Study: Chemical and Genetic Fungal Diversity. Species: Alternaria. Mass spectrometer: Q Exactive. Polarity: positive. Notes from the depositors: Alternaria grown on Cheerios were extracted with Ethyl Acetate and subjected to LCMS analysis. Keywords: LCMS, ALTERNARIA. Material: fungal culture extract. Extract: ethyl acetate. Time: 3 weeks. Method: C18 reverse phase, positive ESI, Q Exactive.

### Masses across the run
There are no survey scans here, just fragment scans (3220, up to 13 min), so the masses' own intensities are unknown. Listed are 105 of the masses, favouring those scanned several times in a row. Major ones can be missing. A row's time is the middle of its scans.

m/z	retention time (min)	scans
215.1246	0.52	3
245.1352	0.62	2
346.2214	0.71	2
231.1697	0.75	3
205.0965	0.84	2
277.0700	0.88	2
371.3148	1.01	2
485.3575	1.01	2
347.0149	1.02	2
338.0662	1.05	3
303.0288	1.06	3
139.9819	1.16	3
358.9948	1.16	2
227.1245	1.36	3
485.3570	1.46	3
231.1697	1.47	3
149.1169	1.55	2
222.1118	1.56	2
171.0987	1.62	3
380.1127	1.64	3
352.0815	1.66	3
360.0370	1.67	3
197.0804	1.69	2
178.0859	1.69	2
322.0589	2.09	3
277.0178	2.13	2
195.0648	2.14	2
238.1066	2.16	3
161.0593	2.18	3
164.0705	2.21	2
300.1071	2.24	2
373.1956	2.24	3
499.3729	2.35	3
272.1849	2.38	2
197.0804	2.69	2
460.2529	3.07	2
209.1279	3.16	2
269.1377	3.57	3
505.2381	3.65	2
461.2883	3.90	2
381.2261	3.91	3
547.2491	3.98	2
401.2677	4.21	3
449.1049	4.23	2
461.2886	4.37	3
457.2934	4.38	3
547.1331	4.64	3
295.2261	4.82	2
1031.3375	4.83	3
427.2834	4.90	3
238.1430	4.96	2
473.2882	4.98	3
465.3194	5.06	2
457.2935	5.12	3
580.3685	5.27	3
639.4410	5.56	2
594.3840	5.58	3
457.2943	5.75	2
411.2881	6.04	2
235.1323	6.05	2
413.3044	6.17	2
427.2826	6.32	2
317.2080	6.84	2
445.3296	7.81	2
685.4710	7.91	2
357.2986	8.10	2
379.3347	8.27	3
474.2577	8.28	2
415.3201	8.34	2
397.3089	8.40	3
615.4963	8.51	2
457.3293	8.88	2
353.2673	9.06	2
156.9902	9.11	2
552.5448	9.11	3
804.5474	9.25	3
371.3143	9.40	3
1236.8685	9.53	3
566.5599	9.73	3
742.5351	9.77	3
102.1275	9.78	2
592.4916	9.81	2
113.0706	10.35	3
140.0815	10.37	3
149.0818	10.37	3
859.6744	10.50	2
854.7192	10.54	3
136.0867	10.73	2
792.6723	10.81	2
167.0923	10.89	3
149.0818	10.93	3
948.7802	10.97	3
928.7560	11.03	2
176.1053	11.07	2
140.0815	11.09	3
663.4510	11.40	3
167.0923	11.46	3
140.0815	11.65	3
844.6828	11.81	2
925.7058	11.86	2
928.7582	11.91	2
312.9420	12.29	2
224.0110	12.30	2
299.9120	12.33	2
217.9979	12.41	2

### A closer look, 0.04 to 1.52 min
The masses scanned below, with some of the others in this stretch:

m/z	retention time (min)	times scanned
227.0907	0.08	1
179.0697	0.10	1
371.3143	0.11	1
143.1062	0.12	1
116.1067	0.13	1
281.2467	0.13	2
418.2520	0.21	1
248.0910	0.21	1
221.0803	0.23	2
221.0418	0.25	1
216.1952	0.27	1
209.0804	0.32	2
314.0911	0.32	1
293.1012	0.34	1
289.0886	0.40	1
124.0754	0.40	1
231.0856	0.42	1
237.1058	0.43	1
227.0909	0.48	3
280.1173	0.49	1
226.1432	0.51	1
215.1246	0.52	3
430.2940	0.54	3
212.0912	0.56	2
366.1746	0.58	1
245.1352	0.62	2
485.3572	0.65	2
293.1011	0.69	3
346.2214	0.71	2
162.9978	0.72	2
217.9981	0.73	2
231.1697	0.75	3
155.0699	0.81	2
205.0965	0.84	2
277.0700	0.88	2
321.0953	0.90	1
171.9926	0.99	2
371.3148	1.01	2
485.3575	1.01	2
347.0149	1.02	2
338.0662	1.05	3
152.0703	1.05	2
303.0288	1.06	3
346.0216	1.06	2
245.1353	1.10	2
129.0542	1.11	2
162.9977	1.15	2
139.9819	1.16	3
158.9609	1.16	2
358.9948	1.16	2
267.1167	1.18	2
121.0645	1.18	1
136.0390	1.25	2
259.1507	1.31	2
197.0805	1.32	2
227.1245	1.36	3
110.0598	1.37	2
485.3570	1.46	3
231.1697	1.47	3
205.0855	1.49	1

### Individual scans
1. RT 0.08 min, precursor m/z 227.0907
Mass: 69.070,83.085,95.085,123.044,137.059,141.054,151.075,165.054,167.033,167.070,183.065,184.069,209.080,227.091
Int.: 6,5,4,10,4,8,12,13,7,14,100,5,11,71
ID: C11H15O5+; most likely C11H14O5 as [M+H]+. No structure assigned.
Peaks:
  69.070: C5H9+
  83.085: C6H11+
  95.085: C7H11+
  123.044: C7H7O2+
  137.059: C8H9O2+ (C3H6O3 lost)
  141.054: C7H9O3+ (C4H6O2 lost)
  151.075: C9H11O2+ (C2H4O3 lost)
  165.054: C9H9O3+ (C2H6O2 lost)
  167.033: C8H7O4+ (C3H8O lost)
  167.070: C9H11O3+ (C2H4O2 lost)
  183.065: C9H11O4+ (C2H4O lost)
  209.080: C11H13O4+ (H2O lost)
  227.091: C11H15O5+ (precursor)

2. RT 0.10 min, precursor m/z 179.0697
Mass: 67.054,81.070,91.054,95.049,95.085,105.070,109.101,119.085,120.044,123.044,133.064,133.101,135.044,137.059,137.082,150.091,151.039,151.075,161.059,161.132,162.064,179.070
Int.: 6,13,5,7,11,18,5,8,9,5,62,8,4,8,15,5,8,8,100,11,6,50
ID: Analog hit: 3,4-dihydroxyphenylglycol | OCC(O)c1ccc(O)c(O)c1 | [M+H-H2O]+ | delta +26.0157 | +C2H2. Ion formula C10H11O3+. The formula is firmer than the structure.
Peaks:
  81.070: C6H9+ (C4H2O3 lost)
  95.049: C6H7O+ (C4H4O2 lost)
  95.085: C7H11+ (C3O3 lost)
  105.070: C8H9+ (C2H2O3 lost)
  123.044: C7H7O2+ (C3H4O lost)
  133.064: C9H9O+ (CH2O2 lost)
  135.044: C8H7O2+ (C2H4O lost)
  137.059: C8H9O2+ (C2H2O lost)
  151.075: C9H11O2+ (CO lost)
  161.059: C10H9O2+ (H2O lost)
  179.070: C10H11O3+ (precursor)

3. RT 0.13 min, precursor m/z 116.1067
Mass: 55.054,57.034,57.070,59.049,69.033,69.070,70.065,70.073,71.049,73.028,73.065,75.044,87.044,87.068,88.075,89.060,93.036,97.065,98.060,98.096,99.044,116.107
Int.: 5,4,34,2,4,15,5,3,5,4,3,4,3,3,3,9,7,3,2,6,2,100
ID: The ion is C6H14NO+.
Peaks:
  55.054: C4H7+ (C2H7NO lost)
  57.034: C3H5O+ (C3H9N lost)
  57.070: C4H9+ (C2H5NO lost)
  59.049: C3H7O+ (C3H7N lost)
  69.070: C5H9+ (CH5NO lost)
  70.065: C4H8N+ (C2H6O lost)
  71.049: C4H7O+ (C2H7N lost)
  73.065: C4H9O+ (C2H5N lost)
  88.075: C4H10NO+ (C2H4 lost)
  98.096: C6H12N+ (H2O lost)
  116.107: C6H14NO+ (precursor)

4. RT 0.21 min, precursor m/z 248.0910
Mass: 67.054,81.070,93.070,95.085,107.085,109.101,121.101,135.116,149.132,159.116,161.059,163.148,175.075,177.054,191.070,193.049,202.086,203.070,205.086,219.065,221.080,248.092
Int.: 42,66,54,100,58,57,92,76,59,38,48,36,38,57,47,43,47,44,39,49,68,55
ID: Ion formula probably C13H14NO4+. Another ion of the same compound would help confirm this.
Peaks:
  67.054: C5H7+
  81.070: C6H9+
  93.070: C7H9+
  95.085: C7H11+
  107.085: C8H11+
  161.059: C10H9O2+ (C3H5NO2 lost)
  175.075: C11H11O2+ (C2H3NO2 lost)
  177.054: C10H9O3+ (C3H5NO lost)
  191.070: C11H11O3+ (C2H3NO lost)
  193.049: C10H9O4+ (C3H5N lost)
  202.086: C12H12NO2+ (CH2O2 lost)
  203.070: C12H11O3+ (CH3NO lost)
  205.086: C12H13O3+ (HNCO lost)
  219.065: C12H11O4+ (CH3N lost)
  221.080: C12H13O4+ (HCN lost)
  248.092: C13H14NO4+ (precursor)

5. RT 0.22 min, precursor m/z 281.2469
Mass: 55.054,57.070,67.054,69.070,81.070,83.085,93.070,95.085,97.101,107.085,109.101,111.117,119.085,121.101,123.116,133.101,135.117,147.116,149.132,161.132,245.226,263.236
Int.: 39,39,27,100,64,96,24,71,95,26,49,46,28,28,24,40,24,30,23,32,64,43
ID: The ion is C18H33O2+.
Peaks:
  55.054: C4H7+
  57.070: C4H9+
  67.054: C5H7+
  69.070: C5H9+
  81.070: C6H9+
  83.085: C6H11+
  93.070: C7H9+
  95.085: C7H11+
  97.101: C7H13+
  107.085: C8H11+
  109.101: C8H13+
  111.117: C8H15+
  119.085: C9H11+
  123.116: C9H15+
  133.101: C10H13+
  135.117: C10H15+
  147.116: C11H15+
  149.132: C11H17+
  245.226: C18H29+ (2 H2O lost)
  263.236: C18H31O+ (H2O lost)

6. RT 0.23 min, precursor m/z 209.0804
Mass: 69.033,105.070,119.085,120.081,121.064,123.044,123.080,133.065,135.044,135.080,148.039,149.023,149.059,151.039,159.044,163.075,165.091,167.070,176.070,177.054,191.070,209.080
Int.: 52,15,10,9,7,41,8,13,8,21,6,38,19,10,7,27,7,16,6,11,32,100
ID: Precursor ion composition C11H13O4+; no structure assigned.
Peaks:
  69.033: C4H5O+
  105.070: C8H9+
  119.085: C9H11+ (C2H2O4 lost)
  121.064: C8H9O+ (C3H4O3 lost)
  123.044: C7H7O2+ (C4H6O2 lost)
  123.080: C8H11O+ (C3H2O3 lost)
  133.065: C9H9O+ (C2H4O3 lost)
  135.044: C8H7O2+ (C3H6O2 lost)
  135.080: C9H11O+ (C2H2O3 lost)
  149.023: C8H5O3+ (C3H8O lost)
  149.059: C9H9O2+ (C2H4O2 lost)
  151.039: C8H7O3+ (C3H6O lost)
  159.044: C10H7O2+
  163.075: C10H11O2+ (CH2O2 lost)
  165.091: C10H13O2+ (CO2 lost)
  167.070: C9H11O3+ (C2H2O lost)
  177.054: C10H9O3+ (CH4O lost)
  191.070: C11H11O3+ (H2O lost)
  209.080: C11H13O4+ (precursor)

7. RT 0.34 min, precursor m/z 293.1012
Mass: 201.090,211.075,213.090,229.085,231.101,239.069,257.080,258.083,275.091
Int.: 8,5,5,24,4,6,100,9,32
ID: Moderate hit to Altenuene, COc1cc(O)c2c(c1)C1=CC(O)C(O)CC1(C)OC2=O; C15H16O6 as [M+H]+. The formula is firmer than the structure.
Peaks:
  201.090: C13H13O2+ (C2H4O4 lost)
  211.075: C14H11O2+
  213.090: C14H13O2+ (CH4O4 lost)
  229.085: C14H13O3+ (CH2O2 + H2O lost)
  231.101: C14H15O3+ (CH2O3 lost)
  239.069: C15H11O3+ (3 H2O lost)
  257.080: C15H13O4+ (2 H2O lost)
  275.091: C15H15O5+ (H2O lost)

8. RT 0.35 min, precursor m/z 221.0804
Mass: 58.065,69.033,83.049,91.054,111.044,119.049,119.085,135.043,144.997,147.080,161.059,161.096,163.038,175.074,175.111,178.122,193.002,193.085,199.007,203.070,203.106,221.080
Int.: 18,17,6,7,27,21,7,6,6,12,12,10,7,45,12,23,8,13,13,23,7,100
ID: The ion is C12H13O4+.
Peaks:
  69.033: C4H5O+
  83.049: C5H7O+
  91.054: C7H7+
  111.044: C6H7O2+
  119.049: C8H7O+
  119.085: C9H11+
  135.043: C8H7O2+ (C4H6O2 lost)
  147.080: C10H11O+ (C2H2O3 lost)
  161.059: C10H9O2+ (C2H4O2 lost)
  163.038: C9H7O3+ (C3H6O lost)
  175.074: C11H11O2+ (CH2O2 lost)
  193.085: C11H13O3+ (CO lost)
  203.070: C12H11O3+ (H2O lost)
  221.080: C12H13O4+ (precursor)

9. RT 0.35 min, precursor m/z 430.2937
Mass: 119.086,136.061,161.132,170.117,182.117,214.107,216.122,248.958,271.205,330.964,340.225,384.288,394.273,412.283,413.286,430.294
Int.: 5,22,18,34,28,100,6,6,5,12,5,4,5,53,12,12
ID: C26H39NO4, [M+H]+: CCC(C)c1c(O)c(C(=O)C2C3C(C)CC(C)CC3C=CC2C2(C)OC2C)c(O)n1C or an isomer (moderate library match).
Peaks:
  119.086: C9H11+
  161.132: C12H17+
  170.117: C9H16NO2+
  182.117: C10H16NO2+
  214.107: C10H16NO4+
  340.225: C22H30NO2+ (C4H10O2 lost)
  384.288: C25H38NO2+ (CH2O2 lost)
  394.273: C26H36NO2+ (2 H2O lost)
  412.283: C26H38NO3+ (H2O lost)
  430.294: C26H40NO4+ (precursor)

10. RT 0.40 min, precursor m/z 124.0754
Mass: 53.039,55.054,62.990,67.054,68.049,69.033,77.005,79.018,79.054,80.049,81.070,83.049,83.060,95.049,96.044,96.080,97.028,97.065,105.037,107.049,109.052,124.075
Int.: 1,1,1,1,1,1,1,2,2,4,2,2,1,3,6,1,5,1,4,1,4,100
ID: The ion is C7H10NO+.
Peaks:
  53.039: C4H5+ (C3H5NO lost)
  55.054: C4H7+ (C3H3NO lost)
  67.054: C5H7+ (C2H3NO lost)
  68.049: C4H6N+ (C3H4O lost)
  69.033: C4H5O+ (C3H5N lost)
  79.018: C5H3O+ (C2H7N lost)
  79.054: C6H7+ (CH3NO lost)
  80.049: C5H6N+ (C2H4O lost)
  81.070: C6H9+ (HNCO lost)
  83.049: C5H7O+ (C2H3N lost)
  95.049: C6H7O+ (CH3N lost)
  96.044: C5H6NO+ (C2H4 lost)
  96.080: C6H10N+ (CO lost)
  97.065: C6H9O+ (HCN lost)
  107.049: C7H7O+ (NH3 lost)
  109.052: C6H7NO+•
  124.075: C7H10NO+ (precursor)

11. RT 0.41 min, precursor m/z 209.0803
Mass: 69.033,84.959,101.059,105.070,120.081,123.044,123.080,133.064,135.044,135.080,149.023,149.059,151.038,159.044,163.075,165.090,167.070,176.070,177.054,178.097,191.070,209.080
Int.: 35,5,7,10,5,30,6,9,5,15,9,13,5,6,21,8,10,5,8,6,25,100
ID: The ion is best explained as C11H13O4+.
Peaks:
  69.033: C4H5O+
  101.059: C5H9O2+
  105.070: C8H9+
  123.044: C7H7O2+ (C4H6O2 lost)
  123.080: C8H11O+ (C3H2O3 lost)
  133.064: C9H9O+ (C2H4O3 lost)
  135.044: C8H7O2+ (C3H6O2 lost)
  135.080: C9H11O+ (C2H2O3 lost)
  149.023: C8H5O3+ (C3H8O lost)
  149.059: C9H9O2+ (C2H4O2 lost)
  151.038: C8H7O3+ (C3H6O lost)
  159.044: C10H7O2+
  163.075: C10H11O2+ (CH2O2 lost)
  165.090: C10H13O2+ (CO2 lost)
  167.070: C9H11O3+ (C2H2O lost)
  177.054: C10H9O3+ (CH4O lost)
  191.070: C11H11O3+ (H2O lost)
  209.080: C11H13O4+ (precursor)

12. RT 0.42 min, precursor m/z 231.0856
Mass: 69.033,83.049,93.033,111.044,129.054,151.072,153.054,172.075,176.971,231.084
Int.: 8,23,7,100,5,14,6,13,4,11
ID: C10H15O6+; most likely C10H14O6 as [M+H]+. No structure assigned.
Peaks:
  69.033: C4H5O+
  83.049: C5H7O+
  93.033: C6H5O+
  111.044: C6H7O2+
  129.054: C6H9O3+
  153.054: C8H9O3+ (C2H6O3 lost)
  231.084: C10H15O6+ (precursor)
Ranked candidates for C10H14O6 [M+H]+:
  CC(=O)OC1COC2C(OC(C)=O)COC12, p=26%
  CC(=O)OCC1OC(O)C=CC1OC(C)=O, p=7%
  CC(=O)OC1CC2OCC(O2)C1OC(C)=O, p=7%
  CC(=O)OC1CC(OC(C)=O)C2OCC1O2, p=6%
  CC(=O)OC1COC2COC1C2OC(C)=O, p=3%
  not listed, p=51%

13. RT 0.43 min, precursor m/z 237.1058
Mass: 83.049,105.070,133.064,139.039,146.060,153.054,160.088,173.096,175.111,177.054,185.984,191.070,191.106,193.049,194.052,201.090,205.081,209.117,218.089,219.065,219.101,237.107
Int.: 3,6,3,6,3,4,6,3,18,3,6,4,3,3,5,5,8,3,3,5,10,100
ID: Losses from the precursor: CH4O to 205.081. By mass alone: 105.070 C8H9+, 83.049 C5H7O+.

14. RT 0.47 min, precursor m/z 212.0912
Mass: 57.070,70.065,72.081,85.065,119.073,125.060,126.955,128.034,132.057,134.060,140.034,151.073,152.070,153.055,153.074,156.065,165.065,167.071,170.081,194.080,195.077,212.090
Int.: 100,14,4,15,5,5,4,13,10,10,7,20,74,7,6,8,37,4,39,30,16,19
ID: The ion is C10H14NO4+.
Peaks:
  57.070: C4H9+
  70.065: C4H8N+
  72.081: C4H10N+
  85.065: C5H9O+
  125.060: C7H9O2+ (C3H5NO2 lost)
  128.034: C5H6NO3+ (C5H8O lost)
  134.060: C8H8NO+ (C2H6O3 lost)
  140.034: C6H6NO3+ (C4H8O lost)
  152.070: C8H10NO2+ (C2H4O2 lost)
  153.055: C8H9O3+ (C2H5NO lost)
  156.065: C7H10NO3+ (C3H4O lost)
  170.081: C8H12NO3+ (C2H2O lost)
  194.080: C10H12NO3+ (H2O lost)
  212.090: C10H14NO4+ (precursor)

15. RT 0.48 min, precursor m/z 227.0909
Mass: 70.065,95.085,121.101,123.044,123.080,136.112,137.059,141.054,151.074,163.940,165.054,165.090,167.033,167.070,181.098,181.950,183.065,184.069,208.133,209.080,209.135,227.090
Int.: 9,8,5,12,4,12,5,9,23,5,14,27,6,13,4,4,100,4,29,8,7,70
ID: C11H15O5+; most likely C11H14O5 as [M+H]+. No structure assigned.
Peaks:
  95.085: C7H11+
  123.044: C7H7O2+
  123.080: C8H11O+
  137.059: C8H9O2+ (C3H6O3 lost)
  141.054: C7H9O3+ (C4H6O2 lost)
  151.074: C9H11O2+ (C2H4O3 lost)
  165.054: C9H9O3+ (C2H6O2 lost)
  165.090: C10H13O2+ (CH2O3 lost)
  167.033: C8H7O4+ (C3H8O lost)
  167.070: C9H11O3+ (C2H4O2 lost)
  183.065: C9H11O4+ (C2H4O lost)
  209.080: C11H13O4+ (H2O lost)
  227.090: C11H15O5+ (precursor)
Ranked candidates for C11H14O5 [M+H]+:
  pyrenocine B, COc1cc(=O)oc(C)c1C(=O)CC(C)O, p=10%
  Isochlamydosporol, COc1cc(=O)oc2c1C(O)OC(C)C2C, p=5%
  Cc1c(O)c2c(oc1=O)C(C)(O)C(C)OC2, p=4%
  1-(3-acetyl-5-methoxyfuran-2-yl)-3-hydroxybutan-1-one, COc1cc(C(C)=O)c(C(=O)CC(C)O)o1, p=3%
  not listed, p=78%

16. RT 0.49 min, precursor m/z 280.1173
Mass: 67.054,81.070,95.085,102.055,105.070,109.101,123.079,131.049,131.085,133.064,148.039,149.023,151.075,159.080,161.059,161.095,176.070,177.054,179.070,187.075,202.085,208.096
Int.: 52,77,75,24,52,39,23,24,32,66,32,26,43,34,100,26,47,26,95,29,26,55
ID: C14H18NO5+; most likely C14H17NO5 as [M+H]+. No structure assigned.
Peaks:
  67.054: C5H7+
  81.070: C6H9+
  95.085: C7H11+
  102.055: C4H8NO2+
  105.070: C8H9+
  109.101: C8H13+
  123.079: C8H11O+
  131.049: C9H7O+
  131.085: C10H11+
  133.064: C9H9O+
  148.039: C8H6NO2+
  149.023: C8H5O3+
  151.075: C9H11O2+
  159.080: C11H11O+
  161.059: C10H9O2+
  161.095: C11H13O+
  176.070: C10H10NO2+
  177.054: C10H9O3+
  179.070: C10H11O3+
  187.075: C12H11O2+ (C2H7NO3 lost)
  202.085: C12H12NO2+ (C2H6O3 lost)
  208.096: C11H14NO3+ (C3H4O2 lost)
Ranked candidates for C14H17NO5 [M+H]+:
  C=C1C(O)C2(C(=O)N1OC)C(=CCC)C=CC(=O)C2O, p=43%
  CCC=C1C=CC(=O)C(O)C12C(=O)N(OC)C1(C)OC21, p=7%
  not listed, p=50%

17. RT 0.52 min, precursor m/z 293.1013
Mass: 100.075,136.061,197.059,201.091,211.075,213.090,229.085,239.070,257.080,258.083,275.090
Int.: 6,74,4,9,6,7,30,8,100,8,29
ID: The ion is C15H17O6+.
Peaks:
  197.059: C13H9O2+
  201.091: C13H13O2+ (C2H4O4 lost)
  211.075: C14H11O2+
  213.090: C14H13O2+ (CH4O4 lost)
  229.085: C14H13O3+ (CH2O2 + H2O lost)
  239.070: C15H11O3+ (3 H2O lost)
  257.080: C15H13O4+ (2 H2O lost)
  275.090: C15H15O5+ (H2O lost)

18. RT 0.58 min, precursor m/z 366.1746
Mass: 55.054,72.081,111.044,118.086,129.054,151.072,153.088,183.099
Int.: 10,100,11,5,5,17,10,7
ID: C15H28NO9+; most likely C15H27NO9 as [M+H]+. No structure assigned. Class: Carboxylic acids and derivatives.
Peaks:
  55.054: C4H7+
  72.081: C4H10N+
  111.044: C6H7O2+
  118.086: C5H12NO2+
  129.054: C6H9O3+

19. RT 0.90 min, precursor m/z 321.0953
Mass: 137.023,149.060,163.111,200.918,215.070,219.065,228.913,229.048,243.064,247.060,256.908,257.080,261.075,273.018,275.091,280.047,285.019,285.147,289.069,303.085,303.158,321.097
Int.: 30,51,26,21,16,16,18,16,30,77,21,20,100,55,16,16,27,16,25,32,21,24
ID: Ion formula probably C16H17O7+.
Peaks:
  137.023: C7H5O3+
  149.060: C9H9O2+
  215.070: C13H11O3+
  219.065: C12H11O4+
  229.048: C13H9O4+ (C3H8O3 lost)
  243.064: C14H11O4+ (C2H6O3 lost)
  247.060: C13H11O5+ (C3H6O2 lost)
  257.080: C15H13O4+ (CH2O2 + H2O lost)
  261.075: C14H13O5+ (C2H4O2 lost)
  275.091: C15H15O5+ (CH2O2 lost)
  289.069: C15H13O6+ (CH4O lost)
  303.085: C16H15O6+ (H2O lost)
  321.097: C16H17O7+ (precursor)

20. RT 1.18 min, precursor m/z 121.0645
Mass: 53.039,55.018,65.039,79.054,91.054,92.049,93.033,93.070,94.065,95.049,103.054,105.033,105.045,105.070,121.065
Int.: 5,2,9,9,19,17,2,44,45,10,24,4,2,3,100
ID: The ion is C8H9O+.
Peaks:
  53.039: C4H5+ (C4H4O lost)
  55.018: C3H3O+ (C5H6 lost)
  65.039: C5H5+ (C3H4O lost)
  79.054: C6H7+ (C2H2O lost)
  91.054: C7H7+ (CH2O lost)
  93.033: C6H5O+ (C2H4 lost)
  93.070: C7H9+ (CO lost)
  95.049: C6H7O+ (C2H2 lost)
  103.054: C8H7+ (H2O lost)
  105.033: C7H5O+ (CH4 lost)
  121.065: C8H9O+ (precursor)

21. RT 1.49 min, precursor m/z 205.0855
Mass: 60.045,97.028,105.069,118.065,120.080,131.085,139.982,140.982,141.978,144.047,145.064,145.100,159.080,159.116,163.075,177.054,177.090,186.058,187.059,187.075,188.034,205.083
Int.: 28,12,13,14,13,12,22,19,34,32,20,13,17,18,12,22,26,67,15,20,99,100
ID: Losses from the precursor: H2O to 187.075, CO to 177.090, C2H4 to 177.054, C2H4O2 to 145.064. By mass alone: 145.100 C11H13+, 131.085 C10H11+, 105.069 C8H9+, 97.028 C5H5O2+, 60.045 C2H6NO+.

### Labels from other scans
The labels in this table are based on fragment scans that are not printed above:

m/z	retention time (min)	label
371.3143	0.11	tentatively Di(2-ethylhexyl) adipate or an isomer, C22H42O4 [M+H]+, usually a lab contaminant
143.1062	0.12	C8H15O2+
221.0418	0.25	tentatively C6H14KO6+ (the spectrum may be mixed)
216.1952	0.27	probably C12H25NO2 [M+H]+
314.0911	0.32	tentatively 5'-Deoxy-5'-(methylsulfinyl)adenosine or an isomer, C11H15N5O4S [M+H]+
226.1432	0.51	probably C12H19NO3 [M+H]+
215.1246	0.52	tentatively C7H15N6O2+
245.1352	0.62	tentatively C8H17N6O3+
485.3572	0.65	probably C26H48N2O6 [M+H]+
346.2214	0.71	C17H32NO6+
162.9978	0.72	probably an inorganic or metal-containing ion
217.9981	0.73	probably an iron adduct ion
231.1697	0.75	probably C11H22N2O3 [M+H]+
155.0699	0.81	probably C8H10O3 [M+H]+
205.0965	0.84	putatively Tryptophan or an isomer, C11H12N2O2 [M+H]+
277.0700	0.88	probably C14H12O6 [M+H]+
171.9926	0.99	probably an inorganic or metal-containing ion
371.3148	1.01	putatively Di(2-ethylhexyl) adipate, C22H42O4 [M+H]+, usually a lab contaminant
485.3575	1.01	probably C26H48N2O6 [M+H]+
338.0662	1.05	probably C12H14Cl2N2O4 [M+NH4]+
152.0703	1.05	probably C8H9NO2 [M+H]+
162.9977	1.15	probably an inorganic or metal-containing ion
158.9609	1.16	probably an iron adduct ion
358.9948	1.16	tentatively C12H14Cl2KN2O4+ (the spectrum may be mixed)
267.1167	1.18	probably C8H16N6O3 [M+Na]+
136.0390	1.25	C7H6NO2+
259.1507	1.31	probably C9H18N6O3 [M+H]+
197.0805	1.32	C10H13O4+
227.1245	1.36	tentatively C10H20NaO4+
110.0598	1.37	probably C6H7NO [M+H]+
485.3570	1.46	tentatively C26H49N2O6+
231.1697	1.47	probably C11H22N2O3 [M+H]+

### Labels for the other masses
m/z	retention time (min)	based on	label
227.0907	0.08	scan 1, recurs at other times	probably C11H14O5 [M+H]+ (perhaps background, or a peak's tail)
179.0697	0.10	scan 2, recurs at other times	C10H11O3+ (perhaps background, or a peak's tail)
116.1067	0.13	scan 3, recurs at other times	C6H14NO+ (perhaps background, or a peak's tail)
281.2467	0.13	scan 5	C18H33O2+
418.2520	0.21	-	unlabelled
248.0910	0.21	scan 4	tentatively C13H14NO4+
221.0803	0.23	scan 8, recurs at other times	C12H13O4+ (perhaps background, or a peak's tail)
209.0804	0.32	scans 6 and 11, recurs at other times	C11H13O4+ (perhaps background, or a peak's tail)
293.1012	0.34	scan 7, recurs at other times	tentatively Altenuene or an isomer, C15H16O6 [M+H]+ (perhaps background, or a peak's tail)
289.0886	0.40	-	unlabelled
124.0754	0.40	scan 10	C7H10NO+
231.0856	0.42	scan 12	probably C10H14O6 [M+H]+
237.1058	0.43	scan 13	unlabelled
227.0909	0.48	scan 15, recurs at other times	probably C11H14O5 [M+H]+ (perhaps background, or a peak's tail)
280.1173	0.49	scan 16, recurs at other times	probably C14H17NO5 [M+H]+ (perhaps background, or a peak's tail)
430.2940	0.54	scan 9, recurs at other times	tentatively CCC(C)c1c(O)c(C(=O)C2C3C(C)CC(C)CC3C=CC2C2(C)OC2C)c(O)n1C or an isomer, C26H39NO4 [M+H]+ (perhaps background, or a peak's tail)
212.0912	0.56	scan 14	C10H14NO4+
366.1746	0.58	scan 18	probably C15H27NO9 [M+H]+
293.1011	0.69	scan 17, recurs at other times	C15H17O6+ (perhaps background, or a peak's tail)
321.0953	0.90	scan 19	tentatively C16H17O7+
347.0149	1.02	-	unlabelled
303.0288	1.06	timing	probably [M+H-H2O]+ of the molecule that gives 338.0662 (C12H14Cl2N2O4)
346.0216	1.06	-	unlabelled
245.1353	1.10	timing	probably [M+H]+ of the molecule that gives 267.1167 (C8H16N6O3)
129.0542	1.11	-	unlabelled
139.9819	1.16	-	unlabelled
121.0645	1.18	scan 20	C8H9O+
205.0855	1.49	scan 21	unlabelled

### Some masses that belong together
- At 1.05 min, 2 masses probably come from one molecule, C12H14Cl2N2O4: 338.0662 [M+NH4]+ and 303.0288 [M+H-H2O]+.
- At 1.18 min, 2 masses probably come from one molecule, C8H16N6O3: 267.1167 [M+Na]+ and 245.1353 [M+H]+.